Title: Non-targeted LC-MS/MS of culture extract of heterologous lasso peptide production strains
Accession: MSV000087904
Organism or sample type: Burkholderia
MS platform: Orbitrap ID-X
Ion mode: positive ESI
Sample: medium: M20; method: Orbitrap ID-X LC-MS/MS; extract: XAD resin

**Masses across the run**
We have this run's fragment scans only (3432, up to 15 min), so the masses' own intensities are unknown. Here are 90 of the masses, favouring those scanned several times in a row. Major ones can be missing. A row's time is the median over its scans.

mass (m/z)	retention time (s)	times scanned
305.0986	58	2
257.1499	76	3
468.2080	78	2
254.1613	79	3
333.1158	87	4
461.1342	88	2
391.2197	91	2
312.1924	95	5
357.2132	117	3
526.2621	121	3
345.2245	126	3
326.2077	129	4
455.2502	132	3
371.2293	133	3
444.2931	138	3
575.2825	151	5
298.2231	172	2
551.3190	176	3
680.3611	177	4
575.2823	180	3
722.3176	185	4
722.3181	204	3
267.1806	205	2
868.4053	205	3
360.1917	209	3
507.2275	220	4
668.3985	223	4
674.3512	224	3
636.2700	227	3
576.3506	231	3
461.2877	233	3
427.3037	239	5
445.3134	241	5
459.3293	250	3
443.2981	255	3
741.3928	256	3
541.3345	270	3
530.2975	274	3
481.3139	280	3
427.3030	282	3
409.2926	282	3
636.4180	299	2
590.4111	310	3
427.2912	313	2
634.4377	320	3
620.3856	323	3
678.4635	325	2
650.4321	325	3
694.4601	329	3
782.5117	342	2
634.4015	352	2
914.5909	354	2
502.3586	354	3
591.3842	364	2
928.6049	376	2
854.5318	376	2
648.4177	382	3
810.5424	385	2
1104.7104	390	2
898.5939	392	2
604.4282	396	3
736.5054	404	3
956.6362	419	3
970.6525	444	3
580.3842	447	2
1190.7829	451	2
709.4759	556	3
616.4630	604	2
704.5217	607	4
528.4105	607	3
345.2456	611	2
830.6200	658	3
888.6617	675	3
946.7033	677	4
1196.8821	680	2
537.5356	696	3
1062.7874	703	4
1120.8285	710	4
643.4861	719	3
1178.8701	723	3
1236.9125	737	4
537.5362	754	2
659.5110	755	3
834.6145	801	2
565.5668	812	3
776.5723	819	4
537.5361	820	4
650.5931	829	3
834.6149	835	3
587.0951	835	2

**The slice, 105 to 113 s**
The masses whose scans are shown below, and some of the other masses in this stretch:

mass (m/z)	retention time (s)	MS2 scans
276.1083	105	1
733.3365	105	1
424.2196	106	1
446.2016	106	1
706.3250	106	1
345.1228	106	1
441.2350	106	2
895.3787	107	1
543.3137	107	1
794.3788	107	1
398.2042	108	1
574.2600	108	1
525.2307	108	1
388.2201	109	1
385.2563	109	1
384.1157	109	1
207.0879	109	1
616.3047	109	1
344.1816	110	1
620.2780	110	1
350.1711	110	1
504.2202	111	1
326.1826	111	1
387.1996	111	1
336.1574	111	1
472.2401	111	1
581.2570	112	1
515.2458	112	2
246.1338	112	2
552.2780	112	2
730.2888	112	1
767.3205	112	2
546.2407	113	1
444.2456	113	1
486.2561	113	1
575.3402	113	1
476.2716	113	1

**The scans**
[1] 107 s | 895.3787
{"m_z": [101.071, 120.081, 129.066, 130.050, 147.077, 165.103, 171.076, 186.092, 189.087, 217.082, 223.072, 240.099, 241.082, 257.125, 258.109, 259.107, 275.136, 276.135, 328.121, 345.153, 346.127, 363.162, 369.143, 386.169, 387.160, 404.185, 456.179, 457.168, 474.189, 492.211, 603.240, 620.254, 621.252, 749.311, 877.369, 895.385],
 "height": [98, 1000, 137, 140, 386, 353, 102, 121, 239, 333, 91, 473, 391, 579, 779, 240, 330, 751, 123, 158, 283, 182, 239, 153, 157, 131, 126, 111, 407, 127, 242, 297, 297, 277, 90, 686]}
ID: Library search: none. No formula scored well. Small ions: 171.076 C7H11N2O3+, 165.103 C9H13N2O+, 147.077 C5H11N2O3+, 130.050 C5H8NO3+, 129.066 C5H9N2O2+, 120.081 C8H10N+, 101.071 C4H9N2O+.

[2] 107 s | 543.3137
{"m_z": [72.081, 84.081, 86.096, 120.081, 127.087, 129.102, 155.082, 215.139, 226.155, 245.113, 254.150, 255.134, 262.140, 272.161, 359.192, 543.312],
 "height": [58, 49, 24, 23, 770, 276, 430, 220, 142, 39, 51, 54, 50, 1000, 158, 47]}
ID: The ion is C24H43N6O8+. Confidence 0.99. Class: Polypeptides.
Peak assignments:
- m/z 543.312 C24H43N6O8+ precursor
- m/z 359.192 C15H27N4O6+
- m/z 272.161 C12H22N3O4+
- m/z 262.140 C10H20N3O5+
- m/z 254.150 C12H20N3O3+
- m/z 226.155 C11H20N3O2+
- m/z 215.139 C10H19N2O3+
- m/z 155.082 C7H11N2O2+
- m/z 129.102 C6H13N2O+
- m/z 127.087 C6H11N2O+
- m/z 84.081 C5H10N+
- m/z 72.081 C4H10N+

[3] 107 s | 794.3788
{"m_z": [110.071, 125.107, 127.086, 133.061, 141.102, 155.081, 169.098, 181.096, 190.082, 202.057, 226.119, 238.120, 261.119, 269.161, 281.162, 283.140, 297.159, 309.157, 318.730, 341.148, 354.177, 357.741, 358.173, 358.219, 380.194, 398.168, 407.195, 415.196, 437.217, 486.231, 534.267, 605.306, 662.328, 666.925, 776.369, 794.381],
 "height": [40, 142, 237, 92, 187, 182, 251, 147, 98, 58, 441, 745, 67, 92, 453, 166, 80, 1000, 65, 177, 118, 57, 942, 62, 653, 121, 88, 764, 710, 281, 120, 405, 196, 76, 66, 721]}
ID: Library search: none. No formula scored well. Small ions: 155.081 C7H11N2O2+, 141.102 C7H13N2O+, 127.086 C6H11N2O+, 125.107 C7H13N2+.

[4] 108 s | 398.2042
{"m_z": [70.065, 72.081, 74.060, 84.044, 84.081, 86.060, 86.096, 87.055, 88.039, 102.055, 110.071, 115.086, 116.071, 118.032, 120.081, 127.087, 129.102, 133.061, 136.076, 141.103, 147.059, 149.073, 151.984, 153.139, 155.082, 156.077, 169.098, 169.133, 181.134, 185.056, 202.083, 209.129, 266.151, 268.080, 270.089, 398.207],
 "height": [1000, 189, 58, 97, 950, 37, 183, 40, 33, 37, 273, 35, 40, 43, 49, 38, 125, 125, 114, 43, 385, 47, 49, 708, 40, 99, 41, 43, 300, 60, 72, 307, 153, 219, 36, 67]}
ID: [M+H]+ of C17H27N5O6; a weak lead is CC(NC(=O)C1CCCN1C(=O)CN)C(=O)NCC(=O)N1CCCC1C(=O)O or something close to it. This scan alone may not settle the call. Confidence 0.65.
Peak assignments:
- m/z 398.207 C17H28N5O6+ precursor
- m/z 268.080 C10H12N4O5+•
- m/z 266.151 C13H20N3O3+
- m/z 209.129 C11H17N2O2+
- m/z 202.083 C7H12N3O4+
- m/z 185.056 C7H9N2O4+
- m/z 181.134 C10H17N2O+
- m/z 169.133 C9H17N2O+
- m/z 169.098 C8H13N2O2+
- m/z 156.077 C6H10N3O2+
- m/z 155.082 C7H11N2O2+
- m/z 153.139 C9H17N2+
- m/z 141.103 C7H13N2O+
- m/z 136.076 C8H10NO+
- m/z 133.061 C4H9N2O3+
- m/z 129.102 C6H13N2O+
- m/z 120.081 C8H10N+
- m/z 110.071 C5H8N3+
- m/z 87.055 C3H7N2O+
- m/z 86.096 C5H12N+
- m/z 84.081 C5H10N+
- m/z 84.044 C4H6NO+
- m/z 74.060 C3H8NO+
- m/z 72.081 C4H10N+
- m/z 70.065 C4H8N+

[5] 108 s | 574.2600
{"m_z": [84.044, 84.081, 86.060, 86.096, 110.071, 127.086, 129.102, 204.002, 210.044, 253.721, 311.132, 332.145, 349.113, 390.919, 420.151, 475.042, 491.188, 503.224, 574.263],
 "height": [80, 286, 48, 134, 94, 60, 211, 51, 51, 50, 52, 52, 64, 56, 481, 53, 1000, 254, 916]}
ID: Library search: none. Ranked ion formulas (unconfirmed): C25H40N3O12+, score 0.11. Small ions: 129.102 C6H13N2O+, 110.071 C5H8N3+, 86.096 C5H12N+, 84.081 C5H10N+, 84.044 C4H6NO+.

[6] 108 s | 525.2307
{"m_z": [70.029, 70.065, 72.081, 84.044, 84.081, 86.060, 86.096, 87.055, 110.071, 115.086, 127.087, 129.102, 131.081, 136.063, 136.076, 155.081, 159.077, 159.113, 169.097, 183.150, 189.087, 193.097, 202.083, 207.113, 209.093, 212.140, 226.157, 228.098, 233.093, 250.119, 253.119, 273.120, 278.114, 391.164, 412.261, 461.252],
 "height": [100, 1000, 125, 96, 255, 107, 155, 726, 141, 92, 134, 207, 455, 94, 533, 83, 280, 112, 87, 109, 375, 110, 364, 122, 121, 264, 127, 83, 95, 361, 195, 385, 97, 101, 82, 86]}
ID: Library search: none. Ranked ion formulas (unconfirmed): C21H37N2O13+, score 0.13. Small ions: 159.113 C7H15N2O2+, 159.077 C6H11N2O3+, 155.081 C7H11N2O2+, 136.076 C8H10NO+, 131.081 C5H11N2O2+, 127.087 C6H11N2O+, 115.086 C5H11N2O+, 110.071 C5H8N3+, 87.055 C3H7N2O+, 86.096 C5H12N+, 86.060 C4H8NO+, 84.081 C5H10N+, 84.044 C4H6NO+, 72.081 C4H10N+, 70.065 C4H8N+, 70.029 C3H4NO+.

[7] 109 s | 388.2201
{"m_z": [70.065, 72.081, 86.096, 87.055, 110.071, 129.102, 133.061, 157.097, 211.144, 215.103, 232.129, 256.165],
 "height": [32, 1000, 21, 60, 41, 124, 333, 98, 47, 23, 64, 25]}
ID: Best ion formula, uncertain: C16H30N5O6+. This spectrum alone may not be enough to confirm it. Confidence 0.73.
Peak assignments:
- m/z 232.129 C9H18N3O4+
- m/z 211.144 C11H19N2O2+
- m/z 157.097 C7H13N2O2+
- m/z 133.061 C4H9N2O3+
- m/z 129.102 C6H13N2O+
- m/z 110.071 C5H8N3+
- m/z 87.055 C3H7N2O+
- m/z 72.081 C4H10N+
Candidates for C16H29N5O6 [M+H]+, with the chance of each:
- Leu-Gln-Gln, CC(C)CC(N)C(=O)NC(CCC(N)=O)C(=O)NC(CCC(N)=O)C(=O)O 0.11
- not listed 0.89

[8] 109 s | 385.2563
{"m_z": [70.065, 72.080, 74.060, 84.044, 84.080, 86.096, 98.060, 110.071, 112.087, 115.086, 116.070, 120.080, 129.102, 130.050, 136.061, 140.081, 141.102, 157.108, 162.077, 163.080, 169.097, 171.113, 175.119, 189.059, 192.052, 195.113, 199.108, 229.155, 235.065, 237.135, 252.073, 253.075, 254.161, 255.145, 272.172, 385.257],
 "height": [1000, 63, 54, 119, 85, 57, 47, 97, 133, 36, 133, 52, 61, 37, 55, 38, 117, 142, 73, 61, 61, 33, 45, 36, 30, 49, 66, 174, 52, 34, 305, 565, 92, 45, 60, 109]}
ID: [M+H]+ of C17H32N6O4; probably Ile-Pro-Arg, CCC(C)C(N)C(=O)N1CCCC1C(=O)NC(CCCN=C(N)N)C(=O)O or a near isomer. Confidence 0.74.
Peak assignments:
- m/z 385.257 C17H33N6O4+ precursor
- m/z 272.172 C11H22N5O3+
- m/z 255.145 C11H19N4O3+
- m/z 254.161 C11H20N5O2+
- m/z 229.155 C11H21N2O3+
- m/z 199.108 C9H15N2O3+
- m/z 195.113 C10H15N2O2+
- m/z 175.119 C6H15N4O2+
- m/z 169.097 C8H13N2O2+
- m/z 162.077 C7H8N5+
- m/z 157.108 C6H13N4O+
- m/z 141.102 C7H13N2O+
- m/z 136.061 C5H6N5+
- m/z 129.102 C6H13N2O+
- m/z 120.080 C8H10N+
- m/z 116.070 C5H10NO2+
- m/z 112.087 C5H10N3+
- m/z 110.071 C5H8N3+
- m/z 98.060 C5H8NO+
- m/z 86.096 C5H12N+
- m/z 84.080 C5H10N+
- m/z 84.044 C4H6NO+
- m/z 74.060 C3H8NO+
- m/z 72.080 C4H10N+
- m/z 70.065 C4H8N+

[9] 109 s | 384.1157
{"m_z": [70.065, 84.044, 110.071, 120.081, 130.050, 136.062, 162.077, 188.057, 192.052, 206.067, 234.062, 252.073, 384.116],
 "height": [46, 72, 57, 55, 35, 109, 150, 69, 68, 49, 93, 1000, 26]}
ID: Level 2: S-N6-succinyladenosine | C14H17N5O8 | [M+H]+ | O=C(O)CC(Nc1ncnc2c1ncn2C1OC(CO)C(O)C1O)C(=O)O. Compound class: Nucleosides, nucleotides, and analogues / Purine nucleosides.
Peak assignments:
- m/z 384.116 C14H18N5O8+ precursor
- m/z 252.073 C9H10N5O4+
- m/z 234.062 C9H8N5O3+
- m/z 206.067 C8H8N5O2+
- m/z 192.052 C7H6N5O2+
- m/z 188.057 C8H6N5O+
- m/z 162.077 C7H8N5+
- m/z 136.062 C5H6N5+ protonated adenine

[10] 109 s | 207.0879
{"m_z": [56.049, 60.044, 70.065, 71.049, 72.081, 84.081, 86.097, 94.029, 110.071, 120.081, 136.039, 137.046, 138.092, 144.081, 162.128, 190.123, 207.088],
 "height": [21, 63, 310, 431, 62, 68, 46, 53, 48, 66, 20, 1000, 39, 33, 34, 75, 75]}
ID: C9H11N4O2+; most likely C9H10N4O2 as [M+H]+. No structure assigned. Confidence 0.92. Class: Imidazopyrimidines.
Peak assignments:
- m/z 207.088 C9H11N4O2+ precursor
- m/z 137.046 C5H5N4O+
- m/z 120.081 C8H10N+
- m/z 110.071 C5H8N3+
- m/z 94.029 C5H4NO+
- m/z 71.049 C4H7O+
- m/z 70.065 C4H8N+
- m/z 60.044 C2H6NO+
Candidates for C9H10N4O2 [M+H]+, with the chance of each:
- CC(=O)CCn1cnc2c(=O)[nH]cnc21 (in silico) 0.06
- CC(=O)CCn1cnc2nc[nH]c(=O)c21 (in silico) 0.05
- not listed 0.89

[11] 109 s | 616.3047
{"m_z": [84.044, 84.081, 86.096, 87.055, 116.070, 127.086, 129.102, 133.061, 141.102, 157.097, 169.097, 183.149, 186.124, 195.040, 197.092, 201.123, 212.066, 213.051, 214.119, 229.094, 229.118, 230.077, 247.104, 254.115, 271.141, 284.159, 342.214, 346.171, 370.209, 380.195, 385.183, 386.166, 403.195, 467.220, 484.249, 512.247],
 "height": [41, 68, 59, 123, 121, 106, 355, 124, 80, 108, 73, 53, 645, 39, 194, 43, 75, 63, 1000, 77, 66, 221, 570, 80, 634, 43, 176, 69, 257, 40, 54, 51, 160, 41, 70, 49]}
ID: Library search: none. Ranked ion formulas (unconfirmed): C23H46N5O14+, score 0.24. Small ions: 169.097 C8H13N2O2+, 157.097 C7H13N2O2+, 141.102 C7H13N2O+, 116.070 C5H10NO2+, 87.055 C3H7N2O+, 86.096 C5H12N+, 84.081 C5H10N+.

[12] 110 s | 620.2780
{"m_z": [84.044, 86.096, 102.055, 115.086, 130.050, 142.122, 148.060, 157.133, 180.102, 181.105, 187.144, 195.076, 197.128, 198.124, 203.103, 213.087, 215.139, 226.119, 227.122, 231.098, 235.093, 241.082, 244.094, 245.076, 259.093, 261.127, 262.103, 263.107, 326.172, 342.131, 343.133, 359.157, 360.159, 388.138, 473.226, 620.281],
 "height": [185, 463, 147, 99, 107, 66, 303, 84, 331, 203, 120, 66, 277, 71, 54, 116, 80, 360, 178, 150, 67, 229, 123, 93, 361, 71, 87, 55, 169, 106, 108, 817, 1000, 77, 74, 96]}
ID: C25H42N5O13+; most likely C25H41N5O13 as [M+H]+. No structure assigned. Confidence 0.92. Class: Polypeptides. This scan alone may not settle the call.
Peak assignments:
- m/z 620.281 C25H42N5O13+ precursor
- m/z 359.157 C14H23N4O7+
- m/z 342.131 C16H22O8+•
- m/z 326.172 C15H24N3O5+
- m/z 263.107 C18H15O2+
- m/z 262.103 C9H16N3O6+
- m/z 261.127 C19H17O+
- m/z 259.093 C10H15N2O6+
- m/z 245.076 C9H13N2O6+
- m/z 244.094 C11H16O6+•
- m/z 241.082 C10H13N2O5+
- m/z 235.093 C8H15N2O6+
- m/z 231.098 C9H15N2O5+
- m/z 226.119 C10H16N3O3+
- m/z 215.139 C10H19N2O3+
- m/z 213.087 C9H13N2O4+
- m/z 203.103 C8H15N2O4+
- m/z 198.124 C9H16N3O2+
- m/z 197.128 C10H17N2O2+
- m/z 195.076 C9H11N2O3+
- m/z 187.144 C9H19N2O2+
- m/z 180.102 C10H14NO2+
- m/z 157.133 C8H17N2O+
- m/z 148.060 C5H10NO4+
- m/z 142.122 C8H16NO+
- m/z 130.050 C5H8NO3+
- m/z 115.086 C5H11N2O+
- m/z 102.055 C4H8NO2+
- m/z 86.096 C5H12N+
- m/z 84.044 C4H6NO+
Candidates for C25H41N5O13 [M+H]+, with the chance of each:
- CC(C)CC(N)C(=O)NC(C(=O)NC(CCC(=O)O)C(=O)NC(CCC(=O)O)C(=O)NC(CCC(=O)O)C(=O)O)C(C)O (in silico) 0.08
- CCC(C)C(N)C(=O)NC(C(=O)NC(CCC(=O)O)C(=O)NC(CCC(=O)O)C(=O)NC(CCC(=O)O)C(=O)O)C(C)O (in silico) 0.04
- not listed 0.88

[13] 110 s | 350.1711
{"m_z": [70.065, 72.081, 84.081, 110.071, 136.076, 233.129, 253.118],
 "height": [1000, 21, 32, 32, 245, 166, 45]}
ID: [M+H]+ of C17H23N3O5; a weak lead is Pro-Tyr-Ala, CC(NC(=O)C(Cc1ccc(O)cc1)NC(=O)C1CCCN1)C(=O)O or something close to it. Confidence 0.68.
Peak assignments:
- m/z 253.118 C12H17N2O4+
- m/z 233.129 C13H17N2O2+
- m/z 136.076 C8H10NO+
- m/z 70.065 C4H8N+

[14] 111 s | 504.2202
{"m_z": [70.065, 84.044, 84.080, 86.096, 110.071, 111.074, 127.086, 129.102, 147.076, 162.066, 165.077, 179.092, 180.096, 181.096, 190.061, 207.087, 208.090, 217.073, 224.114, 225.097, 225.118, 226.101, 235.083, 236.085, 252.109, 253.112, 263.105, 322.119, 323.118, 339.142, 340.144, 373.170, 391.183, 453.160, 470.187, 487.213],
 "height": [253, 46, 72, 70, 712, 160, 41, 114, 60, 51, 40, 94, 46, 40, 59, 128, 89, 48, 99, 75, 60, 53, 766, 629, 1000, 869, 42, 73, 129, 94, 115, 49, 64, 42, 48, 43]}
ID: Best ion formula, uncertain: C22H30N7O7+. Confidence 0.82.
Peak assignments:
- m/z 340.144 C20H16N6+•
- m/z 339.142 C13H19N6O5+
- m/z 323.118 C8H17N7O7+•
- m/z 322.119 C18H16N3O3+
- m/z 252.109 C10H14N5O3+
- m/z 235.083 C10H11N4O3+
- m/z 224.114 C9H14N5O2+
- m/z 207.087 C9H11N4O2+
- m/z 190.061 C9H8N3O2+
- m/z 179.092 C8H11N4O+
- m/z 165.077 C7H9N4O+
- m/z 162.066 C8H8N3O+
- m/z 147.076 C5H11N2O3+
- m/z 129.102 C6H13N2O+
- m/z 127.086 C6H11N2O+
- m/z 110.071 C5H8N3+
- m/z 86.096 C5H12N+
- m/z 84.080 C5H10N+
- m/z 84.044 C4H6NO+
- m/z 70.065 C4H8N+
Candidates for C22H29N7O7 [M+H]+, with the chance of each:
- NC(=O)CC(NC(=O)C(N)Cc1cnc[nH]1)C(=O)NC(CO)C(=O)NC(Cc1ccccc1)C(=O)O (in silico) 0.05
- NC(=O)CC(NC(=O)C(N)Cc1cnc[nH]1)C(=O)NC(Cc1ccccc1)C(=O)NC(CO)C(=O)O (in silico) 0.03
- CC(NC(=O)C(Cc1ccc(O)cc1)NC(=O)C(CC(N)=O)NC(=O)C(N)Cc1cnc[nH]1)C(=O)O (in silico) 0.03
- NC(=O)CC(N)C(=O)NC(Cc1cnc[nH]1)C(=O)NC(CO)C(=O)NC(Cc1ccccc1)C(=O)O (in silico) 0.03
- not listed 0.86

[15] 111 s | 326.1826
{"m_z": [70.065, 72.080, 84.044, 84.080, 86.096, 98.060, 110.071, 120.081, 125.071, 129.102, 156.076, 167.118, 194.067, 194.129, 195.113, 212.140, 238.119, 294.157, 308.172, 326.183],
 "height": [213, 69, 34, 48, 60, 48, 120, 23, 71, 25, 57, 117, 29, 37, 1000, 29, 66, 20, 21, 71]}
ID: C14H24N5O4+; most likely C14H23N5O4 as [M+H]+. No structure assigned. Confidence 0.86. Class: Carboxylic acids and derivatives.
Peak assignments:
- m/z 326.183 C14H24N5O4+ precursor
- m/z 238.119 C11H16N3O3+
- m/z 195.113 C10H15N2O2+
- m/z 167.118 C9H15N2O+
- m/z 156.076 C6H10N3O2+
- m/z 125.071 C6H9N2O+
- m/z 110.071 C5H8N3+
- m/z 98.060 C5H8NO+
- m/z 86.096 C5H12N+
- m/z 84.080 C5H10N+
- m/z 72.080 C4H10N+
- m/z 70.065 C4H8N+

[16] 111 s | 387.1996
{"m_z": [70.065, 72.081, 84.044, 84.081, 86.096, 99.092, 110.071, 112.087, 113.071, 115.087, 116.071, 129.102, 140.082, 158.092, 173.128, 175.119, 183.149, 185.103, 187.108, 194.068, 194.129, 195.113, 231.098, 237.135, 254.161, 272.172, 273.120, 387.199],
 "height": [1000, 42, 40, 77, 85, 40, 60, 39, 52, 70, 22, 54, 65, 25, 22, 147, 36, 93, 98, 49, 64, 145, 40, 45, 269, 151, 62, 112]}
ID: Best ion formula, uncertain: C15H27N6O6+. Confidence 0.60.
Peak assignments:
- m/z 387.199 C15H27N6O6+ precursor
- m/z 273.120 C10H17N4O5+
- m/z 272.172 C11H22N5O3+
- m/z 254.161 C11H20N5O2+
- m/z 237.135 C11H17N4O2+
- m/z 195.113 C10H15N2O2+
- m/z 194.129 C10H16N3O+
- m/z 194.068 C7H8N5O2+
- m/z 187.108 C8H15N2O3+
- m/z 185.103 C7H13N4O2+
- m/z 175.119 C6H15N4O2+
- m/z 140.082 C6H10N3O+
- m/z 129.102 C6H13N2O+
- m/z 115.087 C5H11N2O+
- m/z 113.071 C5H9N2O+
- m/z 110.071 C5H8N3+
- m/z 86.096 C5H12N+
- m/z 84.081 C5H10N+
- m/z 84.044 C4H6NO+
- m/z 72.081 C4H10N+
- m/z 70.065 C4H8N+
Candidates for C15H26N6O6 [M+H]+, with the chance of each:
- aspartylprolylarginine, NC(N)=NCCCC(NC(=O)C1CCCN1C(=O)C(N)CC(=O)O)C(=O)O 0.38
- Asp-Arg-Pro, NC(N)=NCCCC(NC(=O)C(N)CC(=O)O)C(=O)N1CCCC1C(=O)O 0.04
- Pro-Arg-Asp, NC(N)=NCCCC(NC(=O)C1CCCN1)C(=O)NC(CC(=O)O)C(=O)O 0.03
- Arg-Pro-Asp, NC(N)=NCCCC(N)C(=O)N1CCCC1C(=O)NC(CC(=O)O)C(=O)O 0.03
- not listed 0.52

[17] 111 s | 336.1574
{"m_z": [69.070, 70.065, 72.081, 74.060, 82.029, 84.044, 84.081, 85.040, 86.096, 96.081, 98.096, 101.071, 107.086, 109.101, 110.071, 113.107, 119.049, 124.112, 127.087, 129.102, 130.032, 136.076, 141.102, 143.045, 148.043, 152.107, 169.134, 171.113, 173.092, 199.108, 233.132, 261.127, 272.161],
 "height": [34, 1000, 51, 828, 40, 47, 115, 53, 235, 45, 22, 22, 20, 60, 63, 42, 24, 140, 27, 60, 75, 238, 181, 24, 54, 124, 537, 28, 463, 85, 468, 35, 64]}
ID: C13H26N3O5S+; most likely C13H25N3O5S as [M+H]+. No structure assigned. Confidence 0.95. Class: Polypeptides.
Peak assignments:
- m/z 272.161 C12H22N3O4+
- m/z 233.132 C10H21N2O2S+
- m/z 199.108 C9H15N2O3+
- m/z 173.092 C7H13N2O3+
- m/z 169.134 C9H17N2O+
- m/z 152.107 C9H14NO+
- m/z 148.043 C5H10NO2S+
- m/z 141.102 C7H13N2O+
- m/z 136.076 C8H10NO+
- m/z 130.032 C5H8NOS+
- m/z 129.102 C6H13N2O+
- m/z 124.112 C8H14N+
- m/z 113.107 C6H13N2+
- m/z 110.071 C5H8N3+
- m/z 109.101 C8H13+
- m/z 96.081 C6H10N+
- m/z 86.096 C5H12N+
- m/z 85.040 C3H5N2O+
- m/z 84.081 C5H10N+
- m/z 84.044 C4H6NO+
- m/z 74.060 C3H8NO+
- m/z 72.081 C4H10N+
- m/z 70.065 C4H8N+
Candidates for C13H25N3O5S [M+H]+, with the chance of each:
- CC(C)CC(NC(=O)C(N)CCS(C)=O)C(=O)NCC(=O)O (in silico) 0.08
- CCC(C)C(NC(=O)C(N)CCS(C)=O)C(=O)NCC(=O)O (in silico) 0.03
- not listed 0.89

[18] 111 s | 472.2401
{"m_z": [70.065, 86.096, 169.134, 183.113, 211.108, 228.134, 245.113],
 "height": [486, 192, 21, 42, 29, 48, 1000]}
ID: The ion is C20H34N5O8+. Confidence 0.90.
Peak assignments:
- m/z 245.113 C10H17N2O5+
- m/z 228.134 C10H18N3O3+
- m/z 183.113 C9H15N2O2+
- m/z 86.096 C5H12N+
- m/z 70.065 C4H8N+

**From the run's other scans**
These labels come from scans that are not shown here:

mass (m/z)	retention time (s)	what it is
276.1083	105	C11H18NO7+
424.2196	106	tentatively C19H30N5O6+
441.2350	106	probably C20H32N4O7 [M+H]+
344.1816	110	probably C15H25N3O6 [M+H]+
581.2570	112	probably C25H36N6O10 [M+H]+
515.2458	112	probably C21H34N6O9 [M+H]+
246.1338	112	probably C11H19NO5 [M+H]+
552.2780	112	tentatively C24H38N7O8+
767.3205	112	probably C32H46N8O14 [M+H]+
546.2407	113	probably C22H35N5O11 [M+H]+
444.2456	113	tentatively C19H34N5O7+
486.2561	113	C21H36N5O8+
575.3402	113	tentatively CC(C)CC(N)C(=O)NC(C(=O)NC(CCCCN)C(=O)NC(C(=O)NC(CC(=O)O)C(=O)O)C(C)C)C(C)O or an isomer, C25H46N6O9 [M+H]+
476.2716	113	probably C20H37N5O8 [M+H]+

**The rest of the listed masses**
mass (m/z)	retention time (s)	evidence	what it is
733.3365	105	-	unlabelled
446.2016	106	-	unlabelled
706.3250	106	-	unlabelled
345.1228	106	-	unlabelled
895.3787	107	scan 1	unlabelled
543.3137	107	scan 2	C24H43N6O8+
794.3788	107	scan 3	unlabelled
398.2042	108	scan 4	tentatively CC(NC(=O)C1CCCN1C(=O)CN)C(=O)NCC(=O)N1CCCC1C(=O)O or an isomer, C17H27N5O6 [M+H]+
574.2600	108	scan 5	unlabelled
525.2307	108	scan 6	unlabelled
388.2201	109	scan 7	tentatively C16H30N5O6+
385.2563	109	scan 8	likely Ile-Pro-Arg or an isomer, C17H32N6O4 [M+H]+
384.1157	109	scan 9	putatively S-N6-succinyladenosine, C14H17N5O8 [M+H]+
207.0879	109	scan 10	probably C9H10N4O2 [M+H]+
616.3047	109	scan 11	unlabelled
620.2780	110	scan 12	probably C25H41N5O13 [M+H]+
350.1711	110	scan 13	tentatively Pro-Tyr-Ala or an isomer, C17H23N3O5 [M+H]+
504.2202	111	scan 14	tentatively C22H30N7O7+
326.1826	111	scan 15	probably C14H23N5O4 [M+H]+
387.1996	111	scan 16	tentatively C15H27N6O6+
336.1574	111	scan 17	probably C13H25N3O5S [M+H]+
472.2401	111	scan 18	C20H34N5O8+
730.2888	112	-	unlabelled